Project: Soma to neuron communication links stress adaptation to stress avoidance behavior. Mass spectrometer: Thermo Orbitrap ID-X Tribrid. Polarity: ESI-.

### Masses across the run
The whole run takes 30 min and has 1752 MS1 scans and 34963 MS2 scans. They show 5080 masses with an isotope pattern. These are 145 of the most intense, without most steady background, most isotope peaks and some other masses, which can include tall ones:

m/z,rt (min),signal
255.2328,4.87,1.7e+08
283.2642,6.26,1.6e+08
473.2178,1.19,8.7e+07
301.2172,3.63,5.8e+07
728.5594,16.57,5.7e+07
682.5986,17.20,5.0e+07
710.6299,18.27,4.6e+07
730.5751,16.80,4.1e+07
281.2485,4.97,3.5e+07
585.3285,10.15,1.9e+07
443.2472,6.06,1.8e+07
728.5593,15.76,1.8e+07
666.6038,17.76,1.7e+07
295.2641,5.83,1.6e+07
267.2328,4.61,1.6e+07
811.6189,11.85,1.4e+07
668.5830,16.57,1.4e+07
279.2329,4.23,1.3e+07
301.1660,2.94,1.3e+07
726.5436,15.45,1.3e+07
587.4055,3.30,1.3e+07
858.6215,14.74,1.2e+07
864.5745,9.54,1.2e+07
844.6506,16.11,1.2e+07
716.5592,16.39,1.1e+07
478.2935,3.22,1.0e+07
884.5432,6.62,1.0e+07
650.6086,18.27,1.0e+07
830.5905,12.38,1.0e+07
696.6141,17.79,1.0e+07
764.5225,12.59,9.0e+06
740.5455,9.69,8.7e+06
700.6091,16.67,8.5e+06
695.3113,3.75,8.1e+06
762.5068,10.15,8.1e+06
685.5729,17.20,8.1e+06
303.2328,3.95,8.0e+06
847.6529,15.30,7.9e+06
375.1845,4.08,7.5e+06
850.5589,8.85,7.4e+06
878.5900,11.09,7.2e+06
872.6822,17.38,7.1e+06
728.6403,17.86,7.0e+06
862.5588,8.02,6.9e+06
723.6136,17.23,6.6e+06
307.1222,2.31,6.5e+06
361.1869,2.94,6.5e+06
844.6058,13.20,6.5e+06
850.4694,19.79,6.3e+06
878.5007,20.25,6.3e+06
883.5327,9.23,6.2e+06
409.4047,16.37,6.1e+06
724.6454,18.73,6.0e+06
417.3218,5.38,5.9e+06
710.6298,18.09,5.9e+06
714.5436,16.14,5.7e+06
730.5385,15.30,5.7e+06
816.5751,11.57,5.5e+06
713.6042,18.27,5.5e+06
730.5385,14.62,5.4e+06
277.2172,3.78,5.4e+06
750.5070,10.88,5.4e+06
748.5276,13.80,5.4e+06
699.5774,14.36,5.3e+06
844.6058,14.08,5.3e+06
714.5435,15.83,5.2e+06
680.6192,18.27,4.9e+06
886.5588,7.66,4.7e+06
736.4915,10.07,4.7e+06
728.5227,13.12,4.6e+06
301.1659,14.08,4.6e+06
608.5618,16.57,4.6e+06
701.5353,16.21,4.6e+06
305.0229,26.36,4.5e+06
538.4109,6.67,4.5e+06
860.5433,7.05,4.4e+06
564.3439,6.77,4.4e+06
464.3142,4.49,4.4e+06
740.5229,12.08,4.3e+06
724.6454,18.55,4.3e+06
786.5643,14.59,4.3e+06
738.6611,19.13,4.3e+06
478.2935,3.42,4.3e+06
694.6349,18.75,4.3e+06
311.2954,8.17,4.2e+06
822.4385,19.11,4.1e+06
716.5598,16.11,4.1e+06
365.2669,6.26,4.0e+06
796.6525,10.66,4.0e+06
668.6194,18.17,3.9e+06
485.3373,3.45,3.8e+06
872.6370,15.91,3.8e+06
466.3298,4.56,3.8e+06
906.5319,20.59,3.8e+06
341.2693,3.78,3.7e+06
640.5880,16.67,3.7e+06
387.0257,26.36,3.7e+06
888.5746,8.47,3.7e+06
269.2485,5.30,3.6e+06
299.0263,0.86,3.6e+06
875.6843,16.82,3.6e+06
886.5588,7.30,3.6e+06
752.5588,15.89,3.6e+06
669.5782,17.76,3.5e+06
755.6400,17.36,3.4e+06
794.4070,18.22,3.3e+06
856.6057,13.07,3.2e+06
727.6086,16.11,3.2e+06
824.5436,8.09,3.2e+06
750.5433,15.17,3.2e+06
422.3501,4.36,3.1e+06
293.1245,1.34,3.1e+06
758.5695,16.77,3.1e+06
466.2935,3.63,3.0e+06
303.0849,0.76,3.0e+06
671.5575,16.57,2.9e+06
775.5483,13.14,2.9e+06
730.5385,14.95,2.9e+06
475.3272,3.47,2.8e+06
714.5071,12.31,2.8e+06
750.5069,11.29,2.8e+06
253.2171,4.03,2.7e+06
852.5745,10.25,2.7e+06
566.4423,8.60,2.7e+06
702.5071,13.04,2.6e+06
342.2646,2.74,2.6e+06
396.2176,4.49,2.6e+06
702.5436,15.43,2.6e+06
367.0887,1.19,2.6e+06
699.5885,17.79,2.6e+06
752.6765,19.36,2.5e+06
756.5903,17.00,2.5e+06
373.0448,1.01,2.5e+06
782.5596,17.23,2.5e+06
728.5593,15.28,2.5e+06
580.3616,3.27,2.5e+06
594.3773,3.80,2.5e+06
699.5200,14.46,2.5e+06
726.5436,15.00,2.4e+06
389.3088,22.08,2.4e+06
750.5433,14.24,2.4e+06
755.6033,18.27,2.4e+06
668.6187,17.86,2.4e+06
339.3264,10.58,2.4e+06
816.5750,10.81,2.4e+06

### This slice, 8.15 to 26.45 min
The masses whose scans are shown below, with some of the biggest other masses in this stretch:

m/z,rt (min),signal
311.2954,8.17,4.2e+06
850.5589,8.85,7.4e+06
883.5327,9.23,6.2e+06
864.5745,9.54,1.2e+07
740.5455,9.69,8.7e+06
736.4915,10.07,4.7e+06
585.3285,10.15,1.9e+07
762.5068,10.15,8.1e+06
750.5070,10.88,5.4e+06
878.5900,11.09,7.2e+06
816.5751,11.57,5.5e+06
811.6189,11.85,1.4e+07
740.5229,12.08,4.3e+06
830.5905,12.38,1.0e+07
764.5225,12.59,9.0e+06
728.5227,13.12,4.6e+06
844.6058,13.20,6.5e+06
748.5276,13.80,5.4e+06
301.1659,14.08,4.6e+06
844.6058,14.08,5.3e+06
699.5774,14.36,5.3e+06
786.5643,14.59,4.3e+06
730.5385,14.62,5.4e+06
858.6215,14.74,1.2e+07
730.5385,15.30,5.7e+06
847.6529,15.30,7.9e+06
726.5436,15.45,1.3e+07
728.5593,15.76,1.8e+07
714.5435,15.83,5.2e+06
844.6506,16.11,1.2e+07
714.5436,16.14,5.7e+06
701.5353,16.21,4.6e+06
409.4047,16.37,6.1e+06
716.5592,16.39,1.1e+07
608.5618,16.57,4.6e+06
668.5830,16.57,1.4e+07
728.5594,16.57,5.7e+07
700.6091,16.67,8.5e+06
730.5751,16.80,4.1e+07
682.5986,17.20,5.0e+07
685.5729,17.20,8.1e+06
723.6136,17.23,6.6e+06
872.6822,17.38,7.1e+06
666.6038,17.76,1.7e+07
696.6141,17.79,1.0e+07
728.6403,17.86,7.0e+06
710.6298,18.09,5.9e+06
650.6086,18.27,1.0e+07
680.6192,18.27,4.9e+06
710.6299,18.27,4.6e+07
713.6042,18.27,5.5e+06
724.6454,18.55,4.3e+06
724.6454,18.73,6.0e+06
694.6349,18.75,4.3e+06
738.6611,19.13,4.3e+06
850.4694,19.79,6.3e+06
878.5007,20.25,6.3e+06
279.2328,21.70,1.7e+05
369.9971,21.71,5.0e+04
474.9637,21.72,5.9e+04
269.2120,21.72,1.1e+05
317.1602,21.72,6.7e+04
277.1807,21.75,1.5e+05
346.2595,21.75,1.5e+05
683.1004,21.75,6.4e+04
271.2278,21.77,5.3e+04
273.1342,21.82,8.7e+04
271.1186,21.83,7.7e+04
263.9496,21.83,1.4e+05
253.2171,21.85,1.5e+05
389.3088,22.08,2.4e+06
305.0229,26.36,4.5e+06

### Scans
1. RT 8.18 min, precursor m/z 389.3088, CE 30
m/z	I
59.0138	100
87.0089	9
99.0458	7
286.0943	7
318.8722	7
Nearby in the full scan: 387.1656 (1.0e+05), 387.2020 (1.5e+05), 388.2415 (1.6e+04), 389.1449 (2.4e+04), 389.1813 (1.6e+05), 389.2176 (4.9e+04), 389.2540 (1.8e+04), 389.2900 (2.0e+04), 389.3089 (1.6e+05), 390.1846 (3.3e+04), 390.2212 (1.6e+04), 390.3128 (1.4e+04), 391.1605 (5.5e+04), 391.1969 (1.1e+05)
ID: Candidate ion formulas, none certain: C22H45O3S- 0.25. The spectrum may be mixed.

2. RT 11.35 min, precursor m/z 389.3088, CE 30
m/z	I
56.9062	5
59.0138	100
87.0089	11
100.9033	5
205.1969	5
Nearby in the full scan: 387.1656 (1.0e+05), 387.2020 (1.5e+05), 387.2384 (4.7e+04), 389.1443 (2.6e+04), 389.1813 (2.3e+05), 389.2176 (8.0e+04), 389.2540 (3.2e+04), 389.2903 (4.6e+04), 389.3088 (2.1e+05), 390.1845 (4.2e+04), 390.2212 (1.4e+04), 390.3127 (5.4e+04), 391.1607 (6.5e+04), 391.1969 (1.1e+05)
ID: Candidate ion formulas, none certain: C22H45O3S- 0.47. The spectrum may be mixed.

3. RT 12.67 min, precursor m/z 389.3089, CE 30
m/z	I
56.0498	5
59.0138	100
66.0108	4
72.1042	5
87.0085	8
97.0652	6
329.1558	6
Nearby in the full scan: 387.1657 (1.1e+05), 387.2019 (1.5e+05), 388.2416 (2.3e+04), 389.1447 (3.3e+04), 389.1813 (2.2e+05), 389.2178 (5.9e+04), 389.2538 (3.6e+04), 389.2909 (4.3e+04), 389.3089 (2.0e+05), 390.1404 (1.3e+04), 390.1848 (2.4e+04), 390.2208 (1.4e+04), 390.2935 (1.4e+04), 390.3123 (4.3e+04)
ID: Candidate ion formulas, none certain: C22H45O3S- 0.34. The spectrum may be mixed.

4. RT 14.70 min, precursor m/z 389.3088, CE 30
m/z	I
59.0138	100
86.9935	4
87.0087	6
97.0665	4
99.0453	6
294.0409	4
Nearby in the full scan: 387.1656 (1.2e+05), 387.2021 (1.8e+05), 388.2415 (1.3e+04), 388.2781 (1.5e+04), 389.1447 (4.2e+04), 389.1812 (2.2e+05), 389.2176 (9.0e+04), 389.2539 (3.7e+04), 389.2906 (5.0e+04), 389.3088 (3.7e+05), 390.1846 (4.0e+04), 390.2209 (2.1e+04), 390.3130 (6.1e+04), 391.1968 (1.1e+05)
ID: Candidate ion formulas, none certain: C22H45O3S- 0.62. Top candidate: [M-H]- of C22H46O3S. Assuming C22H45O3S-: assigned product ions: 99.0453 C5H7O2-, 87.0087 C3H3O3-, 59.0138 C2H3O2-. The spectrum may be mixed.

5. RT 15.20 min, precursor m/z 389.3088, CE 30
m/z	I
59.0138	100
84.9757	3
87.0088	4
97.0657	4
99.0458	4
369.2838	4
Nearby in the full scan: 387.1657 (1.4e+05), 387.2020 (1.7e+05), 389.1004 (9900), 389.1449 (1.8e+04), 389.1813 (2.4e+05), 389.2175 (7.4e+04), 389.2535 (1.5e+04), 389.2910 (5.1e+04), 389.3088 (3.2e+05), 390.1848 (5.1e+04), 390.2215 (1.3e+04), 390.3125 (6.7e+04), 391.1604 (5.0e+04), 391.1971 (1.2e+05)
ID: Candidate ion formulas, none certain: C22H45O3S- 0.73. Top candidate: [M-H]- of C22H46O3S. Assuming C22H45O3S-: assigned ions: 99.0458 C5H7O2-, 87.0088 C3H3O3-, 59.0138 C2H3O2-. The spectrum may be mixed.

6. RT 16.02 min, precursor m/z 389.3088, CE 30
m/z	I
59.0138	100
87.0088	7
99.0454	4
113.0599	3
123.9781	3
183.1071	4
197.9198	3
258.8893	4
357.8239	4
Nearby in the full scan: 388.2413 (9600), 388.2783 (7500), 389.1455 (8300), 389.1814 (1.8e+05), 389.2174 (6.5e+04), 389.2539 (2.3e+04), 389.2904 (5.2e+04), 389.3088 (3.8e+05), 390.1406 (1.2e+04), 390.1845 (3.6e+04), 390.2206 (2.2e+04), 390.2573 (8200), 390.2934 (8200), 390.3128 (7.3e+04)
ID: Candidate ion formulas, none certain: C22H45O3S- 0.65. Top candidate: [M-H]- of C22H46O3S. Assuming C22H45O3S-: fragment formulas: 87.0088 C3H3O3-, 59.0138 C2H3O2-.

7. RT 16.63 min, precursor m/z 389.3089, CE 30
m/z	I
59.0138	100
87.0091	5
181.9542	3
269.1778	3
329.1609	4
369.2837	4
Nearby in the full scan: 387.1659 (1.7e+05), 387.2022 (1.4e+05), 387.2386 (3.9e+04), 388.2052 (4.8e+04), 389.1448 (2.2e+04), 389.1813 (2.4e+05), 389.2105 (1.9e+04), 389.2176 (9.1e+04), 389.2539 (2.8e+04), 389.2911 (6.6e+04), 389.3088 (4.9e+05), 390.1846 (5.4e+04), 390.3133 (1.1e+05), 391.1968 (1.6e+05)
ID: Candidate ion formulas, none certain: C22H45O3S- 0.61. Top candidate: [M-H]- of C22H46O3S. Assuming C22H45O3S-: assigned product ions: 87.0091 C3H3O3-, 59.0138 C2H3O2-.

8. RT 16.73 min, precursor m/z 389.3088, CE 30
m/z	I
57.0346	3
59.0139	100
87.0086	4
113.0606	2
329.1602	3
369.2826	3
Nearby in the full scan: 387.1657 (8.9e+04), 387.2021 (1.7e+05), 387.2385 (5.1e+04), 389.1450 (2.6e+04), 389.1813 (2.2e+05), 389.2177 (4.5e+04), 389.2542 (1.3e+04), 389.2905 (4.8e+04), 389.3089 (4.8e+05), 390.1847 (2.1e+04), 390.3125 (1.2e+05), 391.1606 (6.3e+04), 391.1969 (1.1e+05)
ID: Candidate ion formulas, none certain: C22H45O3S- 0.82. Top candidate: [M-H]- of C22H46O3S. Assuming C22H45O3S-: fragment formulas: 87.0086 C3H3O3-, 59.0139 C2H3O2-.

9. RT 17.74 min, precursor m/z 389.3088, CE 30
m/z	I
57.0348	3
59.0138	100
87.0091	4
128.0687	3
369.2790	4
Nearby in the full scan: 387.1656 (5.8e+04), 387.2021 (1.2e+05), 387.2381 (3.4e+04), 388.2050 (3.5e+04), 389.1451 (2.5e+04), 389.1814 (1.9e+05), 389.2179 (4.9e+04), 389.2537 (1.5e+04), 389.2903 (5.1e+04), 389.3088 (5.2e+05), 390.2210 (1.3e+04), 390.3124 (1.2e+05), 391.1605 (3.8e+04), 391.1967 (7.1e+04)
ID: Candidate ion formulas, none certain: C22H45O3S- 0.81. Top candidate: [M-H]- of C22H46O3S.

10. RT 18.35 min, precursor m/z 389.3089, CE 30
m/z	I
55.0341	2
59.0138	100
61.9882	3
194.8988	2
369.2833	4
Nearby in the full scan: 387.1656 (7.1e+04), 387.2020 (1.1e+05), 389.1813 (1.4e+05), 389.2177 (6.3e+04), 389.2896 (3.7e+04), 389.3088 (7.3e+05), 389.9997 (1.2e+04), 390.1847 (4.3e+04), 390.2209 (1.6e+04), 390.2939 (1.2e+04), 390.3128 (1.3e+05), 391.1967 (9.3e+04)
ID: Candidate ion formulas, none certain: C22H45O3S- 0.56. Top candidate: [M-H]- of C22H46O3S.

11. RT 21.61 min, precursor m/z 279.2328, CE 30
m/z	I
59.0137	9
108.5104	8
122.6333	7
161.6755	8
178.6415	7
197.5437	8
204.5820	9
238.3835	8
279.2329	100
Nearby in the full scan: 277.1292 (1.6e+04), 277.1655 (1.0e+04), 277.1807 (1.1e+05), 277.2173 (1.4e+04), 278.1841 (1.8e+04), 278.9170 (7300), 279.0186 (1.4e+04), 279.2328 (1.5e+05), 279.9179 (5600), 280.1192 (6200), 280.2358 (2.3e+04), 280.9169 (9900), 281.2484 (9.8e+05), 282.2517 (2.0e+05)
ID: Ion formula C18H31O2-; adduct and structure open. This scan alone may not settle the call.

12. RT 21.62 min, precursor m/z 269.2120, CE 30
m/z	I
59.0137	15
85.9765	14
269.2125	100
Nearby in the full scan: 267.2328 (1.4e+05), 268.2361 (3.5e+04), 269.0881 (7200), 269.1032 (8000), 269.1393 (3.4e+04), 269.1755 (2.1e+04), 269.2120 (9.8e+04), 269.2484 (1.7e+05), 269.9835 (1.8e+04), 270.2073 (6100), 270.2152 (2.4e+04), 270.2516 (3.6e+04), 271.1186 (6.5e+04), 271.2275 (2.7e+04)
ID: Tentative composition C16H29O3-. This scan alone may not settle the call. The spectrum may be mixed.
Annotated peaks: 59.0137 C2H3O2-; 269.2125 C16H29O3- (precursor)

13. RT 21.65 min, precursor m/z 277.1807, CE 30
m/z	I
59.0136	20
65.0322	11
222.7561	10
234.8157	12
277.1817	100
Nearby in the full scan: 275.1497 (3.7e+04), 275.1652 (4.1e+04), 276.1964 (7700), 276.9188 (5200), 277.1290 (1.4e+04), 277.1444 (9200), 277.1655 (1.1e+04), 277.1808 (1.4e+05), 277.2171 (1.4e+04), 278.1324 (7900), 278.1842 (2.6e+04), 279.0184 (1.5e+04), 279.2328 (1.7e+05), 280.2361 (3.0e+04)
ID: Ion formula C17H25O3-; adduct and structure open.

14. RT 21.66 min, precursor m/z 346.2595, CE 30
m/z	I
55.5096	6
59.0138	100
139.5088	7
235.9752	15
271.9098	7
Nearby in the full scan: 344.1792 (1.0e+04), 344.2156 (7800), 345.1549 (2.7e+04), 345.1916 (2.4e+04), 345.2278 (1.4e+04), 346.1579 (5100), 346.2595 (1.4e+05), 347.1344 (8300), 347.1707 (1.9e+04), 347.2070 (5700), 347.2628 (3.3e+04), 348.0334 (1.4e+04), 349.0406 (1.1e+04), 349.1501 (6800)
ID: Ion formula C18H36NO5-; adduct and structure open.
Annotated peaks: 59.0138 C2H3O2-

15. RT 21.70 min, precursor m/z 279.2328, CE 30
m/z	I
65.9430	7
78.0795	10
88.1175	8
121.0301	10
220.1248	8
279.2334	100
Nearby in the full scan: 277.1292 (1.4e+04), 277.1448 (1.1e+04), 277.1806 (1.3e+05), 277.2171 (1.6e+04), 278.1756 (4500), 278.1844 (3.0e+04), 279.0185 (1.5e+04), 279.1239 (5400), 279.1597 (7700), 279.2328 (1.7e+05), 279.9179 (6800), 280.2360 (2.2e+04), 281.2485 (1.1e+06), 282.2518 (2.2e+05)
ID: Ion formula C18H31O2-; adduct and structure open. This scan alone may not settle the call.

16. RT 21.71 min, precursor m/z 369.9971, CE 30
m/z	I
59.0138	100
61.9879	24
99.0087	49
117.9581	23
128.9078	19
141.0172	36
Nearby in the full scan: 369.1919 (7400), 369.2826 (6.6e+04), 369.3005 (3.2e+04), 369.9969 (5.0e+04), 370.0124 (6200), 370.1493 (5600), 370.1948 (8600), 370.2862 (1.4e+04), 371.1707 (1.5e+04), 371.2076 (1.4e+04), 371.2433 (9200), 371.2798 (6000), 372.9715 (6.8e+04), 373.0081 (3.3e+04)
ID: Tentative composition C13H6F6NO3S-. This scan alone may not settle the call. The spectrum may be mixed.
Annotated peaks: 59.0138 C2H3O2-

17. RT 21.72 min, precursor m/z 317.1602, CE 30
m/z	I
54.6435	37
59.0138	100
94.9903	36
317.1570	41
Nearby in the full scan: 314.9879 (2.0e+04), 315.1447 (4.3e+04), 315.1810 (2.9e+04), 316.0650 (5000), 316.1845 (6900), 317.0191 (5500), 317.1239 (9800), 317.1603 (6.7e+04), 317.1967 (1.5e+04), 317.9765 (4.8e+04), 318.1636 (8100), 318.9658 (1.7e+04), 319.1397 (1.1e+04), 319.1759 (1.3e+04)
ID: Tentative composition C15H25O7-. This scan alone may not settle the call.
Annotated peaks: 59.0138 C2H3O2-; 317.1570 C15H25O7- (precursor)

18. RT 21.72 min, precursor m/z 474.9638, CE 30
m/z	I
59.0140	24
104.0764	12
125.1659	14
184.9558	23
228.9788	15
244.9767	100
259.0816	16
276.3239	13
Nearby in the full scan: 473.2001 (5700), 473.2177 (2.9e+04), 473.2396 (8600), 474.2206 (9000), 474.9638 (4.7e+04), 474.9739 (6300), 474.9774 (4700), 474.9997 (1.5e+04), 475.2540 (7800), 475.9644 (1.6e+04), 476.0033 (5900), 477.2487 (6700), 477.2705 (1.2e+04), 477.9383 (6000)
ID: Reads as inorganic or metal-containing ion. This scan alone may not settle the call.

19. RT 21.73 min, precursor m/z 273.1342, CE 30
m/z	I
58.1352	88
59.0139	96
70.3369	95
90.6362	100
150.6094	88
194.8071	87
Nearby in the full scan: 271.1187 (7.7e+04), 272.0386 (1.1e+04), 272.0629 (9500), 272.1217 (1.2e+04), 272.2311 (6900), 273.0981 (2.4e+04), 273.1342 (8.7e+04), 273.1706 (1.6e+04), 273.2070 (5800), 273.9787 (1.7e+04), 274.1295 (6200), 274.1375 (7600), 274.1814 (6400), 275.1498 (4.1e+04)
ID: Tentative composition C13H21O6-. This scan alone may not settle the call. Some main peaks are unassigned, so the spectrum may be mixed.

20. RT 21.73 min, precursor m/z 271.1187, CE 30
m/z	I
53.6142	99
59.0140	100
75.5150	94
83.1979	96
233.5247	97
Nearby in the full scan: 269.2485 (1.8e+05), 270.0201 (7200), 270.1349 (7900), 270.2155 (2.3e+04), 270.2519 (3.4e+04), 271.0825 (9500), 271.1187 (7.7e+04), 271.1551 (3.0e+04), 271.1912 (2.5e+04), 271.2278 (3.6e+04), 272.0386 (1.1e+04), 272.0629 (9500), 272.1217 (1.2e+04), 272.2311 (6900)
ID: Ion formula C13H19O6-; adduct and structure open. This scan alone may not settle the call. Some main peaks are unassigned, so the spectrum may be mixed. The spectrum may be mixed.

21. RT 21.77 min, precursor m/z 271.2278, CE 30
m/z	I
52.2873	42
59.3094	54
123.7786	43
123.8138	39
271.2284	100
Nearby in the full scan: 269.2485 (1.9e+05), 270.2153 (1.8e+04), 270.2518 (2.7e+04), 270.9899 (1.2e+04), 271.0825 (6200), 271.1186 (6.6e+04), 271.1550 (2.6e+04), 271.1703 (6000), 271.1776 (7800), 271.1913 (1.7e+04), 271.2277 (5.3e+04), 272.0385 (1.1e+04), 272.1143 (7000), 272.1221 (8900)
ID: Tentative composition C16H31O3-. Another ion of the same compound would help confirm this. Some main peaks are unassigned, so the spectrum may be mixed. The spectrum may be mixed.

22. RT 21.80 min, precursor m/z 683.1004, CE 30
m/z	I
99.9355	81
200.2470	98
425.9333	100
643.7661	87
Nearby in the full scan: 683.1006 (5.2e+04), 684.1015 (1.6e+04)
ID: Reads as inorganic or metal-containing ion.

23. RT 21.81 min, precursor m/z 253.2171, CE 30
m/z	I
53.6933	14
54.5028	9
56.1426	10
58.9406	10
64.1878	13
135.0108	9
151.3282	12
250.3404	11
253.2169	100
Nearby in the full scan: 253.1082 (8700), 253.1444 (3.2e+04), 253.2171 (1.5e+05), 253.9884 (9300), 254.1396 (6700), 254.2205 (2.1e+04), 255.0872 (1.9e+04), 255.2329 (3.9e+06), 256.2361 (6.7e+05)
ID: Ion formula C16H29O2-; adduct and structure open. This scan alone may not settle the call.

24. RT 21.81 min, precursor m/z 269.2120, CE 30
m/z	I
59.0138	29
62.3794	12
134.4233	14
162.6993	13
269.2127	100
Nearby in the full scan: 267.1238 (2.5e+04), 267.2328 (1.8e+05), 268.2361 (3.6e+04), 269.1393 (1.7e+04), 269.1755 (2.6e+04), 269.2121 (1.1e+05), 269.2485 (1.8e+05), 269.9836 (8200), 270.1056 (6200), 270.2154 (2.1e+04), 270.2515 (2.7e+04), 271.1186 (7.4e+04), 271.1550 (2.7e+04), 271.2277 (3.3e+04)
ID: Tentative composition C16H29O3-. This scan alone may not settle the call. The spectrum may be mixed.

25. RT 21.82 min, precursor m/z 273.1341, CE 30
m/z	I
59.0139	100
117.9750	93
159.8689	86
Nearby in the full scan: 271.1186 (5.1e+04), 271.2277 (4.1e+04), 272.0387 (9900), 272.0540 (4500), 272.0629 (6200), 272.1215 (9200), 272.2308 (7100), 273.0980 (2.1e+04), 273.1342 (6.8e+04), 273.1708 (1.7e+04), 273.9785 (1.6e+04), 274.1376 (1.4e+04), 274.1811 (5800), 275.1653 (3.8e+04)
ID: Tentative composition C13H21O6-. This scan alone may not settle the call. Some main peaks are unassigned, so the spectrum may be mixed.

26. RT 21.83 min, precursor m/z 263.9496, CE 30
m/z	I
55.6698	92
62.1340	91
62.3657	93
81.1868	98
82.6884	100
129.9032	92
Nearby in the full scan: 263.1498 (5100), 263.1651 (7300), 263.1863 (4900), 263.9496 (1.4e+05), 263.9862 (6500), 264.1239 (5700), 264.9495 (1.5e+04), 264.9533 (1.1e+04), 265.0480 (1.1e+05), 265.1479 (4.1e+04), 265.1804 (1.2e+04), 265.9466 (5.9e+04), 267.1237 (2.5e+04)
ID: Reads as inorganic or metal-containing ion. This scan alone may not settle the call.

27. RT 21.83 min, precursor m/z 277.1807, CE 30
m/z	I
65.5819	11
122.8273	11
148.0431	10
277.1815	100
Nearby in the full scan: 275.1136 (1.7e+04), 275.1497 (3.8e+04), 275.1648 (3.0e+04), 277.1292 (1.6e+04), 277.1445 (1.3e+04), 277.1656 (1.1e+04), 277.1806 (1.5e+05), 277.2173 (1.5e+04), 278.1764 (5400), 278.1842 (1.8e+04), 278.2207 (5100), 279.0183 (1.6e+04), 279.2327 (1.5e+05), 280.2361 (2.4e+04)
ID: Tentative composition C17H25O3-. This scan alone may not settle the call.

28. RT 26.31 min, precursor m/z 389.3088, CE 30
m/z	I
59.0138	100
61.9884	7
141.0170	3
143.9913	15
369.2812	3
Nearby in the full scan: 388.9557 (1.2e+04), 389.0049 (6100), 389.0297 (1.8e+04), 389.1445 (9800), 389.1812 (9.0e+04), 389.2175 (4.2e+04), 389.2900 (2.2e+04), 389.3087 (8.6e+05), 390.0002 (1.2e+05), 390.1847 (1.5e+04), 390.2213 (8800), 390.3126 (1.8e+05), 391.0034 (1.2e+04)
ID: Candidate ion formulas, none certain: C22H45O3S- 0.53. Top candidate: [M-H]- of C22H46O3S.

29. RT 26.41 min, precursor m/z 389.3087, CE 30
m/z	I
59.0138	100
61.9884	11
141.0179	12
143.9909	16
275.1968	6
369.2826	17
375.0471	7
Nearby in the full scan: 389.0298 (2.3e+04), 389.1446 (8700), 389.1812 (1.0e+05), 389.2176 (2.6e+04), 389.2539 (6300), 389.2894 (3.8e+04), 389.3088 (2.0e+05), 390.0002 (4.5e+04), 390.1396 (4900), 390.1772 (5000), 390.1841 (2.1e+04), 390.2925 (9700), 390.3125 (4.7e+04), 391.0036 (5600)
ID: Candidate ion formulas, none certain: C22H45O3S- 0.38. The spectrum may be mixed.

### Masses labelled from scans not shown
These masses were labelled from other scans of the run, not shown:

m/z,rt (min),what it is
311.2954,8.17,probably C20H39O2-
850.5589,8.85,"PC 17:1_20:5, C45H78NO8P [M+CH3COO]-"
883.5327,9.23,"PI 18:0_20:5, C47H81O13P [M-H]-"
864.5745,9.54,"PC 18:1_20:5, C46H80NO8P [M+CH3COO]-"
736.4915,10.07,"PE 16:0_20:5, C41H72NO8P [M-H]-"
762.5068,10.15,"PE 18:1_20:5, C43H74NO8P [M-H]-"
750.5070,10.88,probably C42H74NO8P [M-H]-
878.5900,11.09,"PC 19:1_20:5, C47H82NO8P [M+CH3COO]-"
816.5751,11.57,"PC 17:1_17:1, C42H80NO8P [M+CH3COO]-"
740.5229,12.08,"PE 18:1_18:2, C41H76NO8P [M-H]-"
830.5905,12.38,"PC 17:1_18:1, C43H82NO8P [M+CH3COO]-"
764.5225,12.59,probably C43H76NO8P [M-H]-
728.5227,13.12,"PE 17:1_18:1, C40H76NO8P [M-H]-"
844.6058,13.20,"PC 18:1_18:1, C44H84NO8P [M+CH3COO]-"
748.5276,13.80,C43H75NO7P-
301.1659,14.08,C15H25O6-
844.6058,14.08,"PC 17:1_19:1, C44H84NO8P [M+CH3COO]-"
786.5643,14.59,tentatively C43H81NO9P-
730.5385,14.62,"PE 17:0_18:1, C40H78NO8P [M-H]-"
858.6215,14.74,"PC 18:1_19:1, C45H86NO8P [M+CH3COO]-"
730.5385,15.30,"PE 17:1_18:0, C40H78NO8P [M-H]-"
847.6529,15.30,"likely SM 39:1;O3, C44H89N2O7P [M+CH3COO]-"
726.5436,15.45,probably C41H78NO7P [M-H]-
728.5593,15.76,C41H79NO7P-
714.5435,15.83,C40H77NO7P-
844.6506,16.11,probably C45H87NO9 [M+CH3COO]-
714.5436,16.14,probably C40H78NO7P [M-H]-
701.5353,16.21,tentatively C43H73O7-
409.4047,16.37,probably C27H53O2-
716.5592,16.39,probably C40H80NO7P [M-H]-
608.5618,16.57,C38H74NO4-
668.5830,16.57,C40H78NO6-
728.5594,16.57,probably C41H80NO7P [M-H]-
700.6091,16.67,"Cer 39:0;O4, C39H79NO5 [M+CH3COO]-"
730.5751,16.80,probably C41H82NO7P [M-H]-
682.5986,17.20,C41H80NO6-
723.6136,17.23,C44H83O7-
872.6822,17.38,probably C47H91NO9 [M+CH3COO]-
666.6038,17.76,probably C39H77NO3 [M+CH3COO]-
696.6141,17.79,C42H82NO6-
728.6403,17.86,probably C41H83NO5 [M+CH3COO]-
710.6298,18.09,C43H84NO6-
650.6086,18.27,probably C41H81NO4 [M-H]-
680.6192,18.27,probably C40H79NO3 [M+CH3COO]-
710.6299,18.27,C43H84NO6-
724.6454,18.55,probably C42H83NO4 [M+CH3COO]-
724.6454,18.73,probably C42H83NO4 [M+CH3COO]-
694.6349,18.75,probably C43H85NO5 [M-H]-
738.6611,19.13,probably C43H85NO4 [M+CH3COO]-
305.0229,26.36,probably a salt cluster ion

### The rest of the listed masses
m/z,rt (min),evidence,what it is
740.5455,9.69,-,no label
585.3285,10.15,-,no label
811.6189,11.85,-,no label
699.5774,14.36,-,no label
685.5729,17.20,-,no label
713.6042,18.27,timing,probably [M+NO3]- of the molecule that gives 650.6086 (C41H81NO4)
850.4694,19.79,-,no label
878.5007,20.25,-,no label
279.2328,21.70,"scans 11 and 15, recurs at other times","probably C18H31O2- (perhaps background, or a peak's tail)"
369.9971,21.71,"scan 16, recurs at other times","tentatively C13H6F6NO3S- (the spectrum may be mixed) (perhaps background, or a peak's tail)"
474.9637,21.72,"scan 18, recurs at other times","probably an inorganic or metal-containing ion (perhaps background, or a peak's tail)"
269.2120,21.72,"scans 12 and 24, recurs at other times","tentatively C16H29O3- (the spectrum may be mixed) (perhaps background, or a peak's tail)"
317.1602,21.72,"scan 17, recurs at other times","tentatively C15H25O7- (perhaps background, or a peak's tail)"
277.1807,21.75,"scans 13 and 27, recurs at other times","probably C17H25O3- (perhaps background, or a peak's tail)"
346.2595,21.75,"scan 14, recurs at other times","C18H36NO5- (perhaps background, or a peak's tail)"
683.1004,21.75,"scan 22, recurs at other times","probably an inorganic or metal-containing ion (perhaps background, or a peak's tail)"
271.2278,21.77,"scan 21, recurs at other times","tentatively C16H31O3- (the spectrum may be mixed) (perhaps background, or a peak's tail)"
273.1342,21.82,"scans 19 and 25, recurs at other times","tentatively C13H21O6- (the spectrum may be mixed) (perhaps background, or a peak's tail)"
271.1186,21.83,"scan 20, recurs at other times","probably C13H19O6- (the spectrum may be mixed) (perhaps background, or a peak's tail)"
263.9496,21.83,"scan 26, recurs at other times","probably an inorganic or metal-containing ion (perhaps background, or a peak's tail)"
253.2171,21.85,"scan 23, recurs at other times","probably C16H29O2- (perhaps background, or a peak's tail)"
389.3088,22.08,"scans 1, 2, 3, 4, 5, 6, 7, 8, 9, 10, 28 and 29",no label

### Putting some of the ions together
- At 18.27 min, 2 masses probably come from one molecule, C41H81NO4: 650.6086 [M-H]- and 713.6042 [M+NO3]-.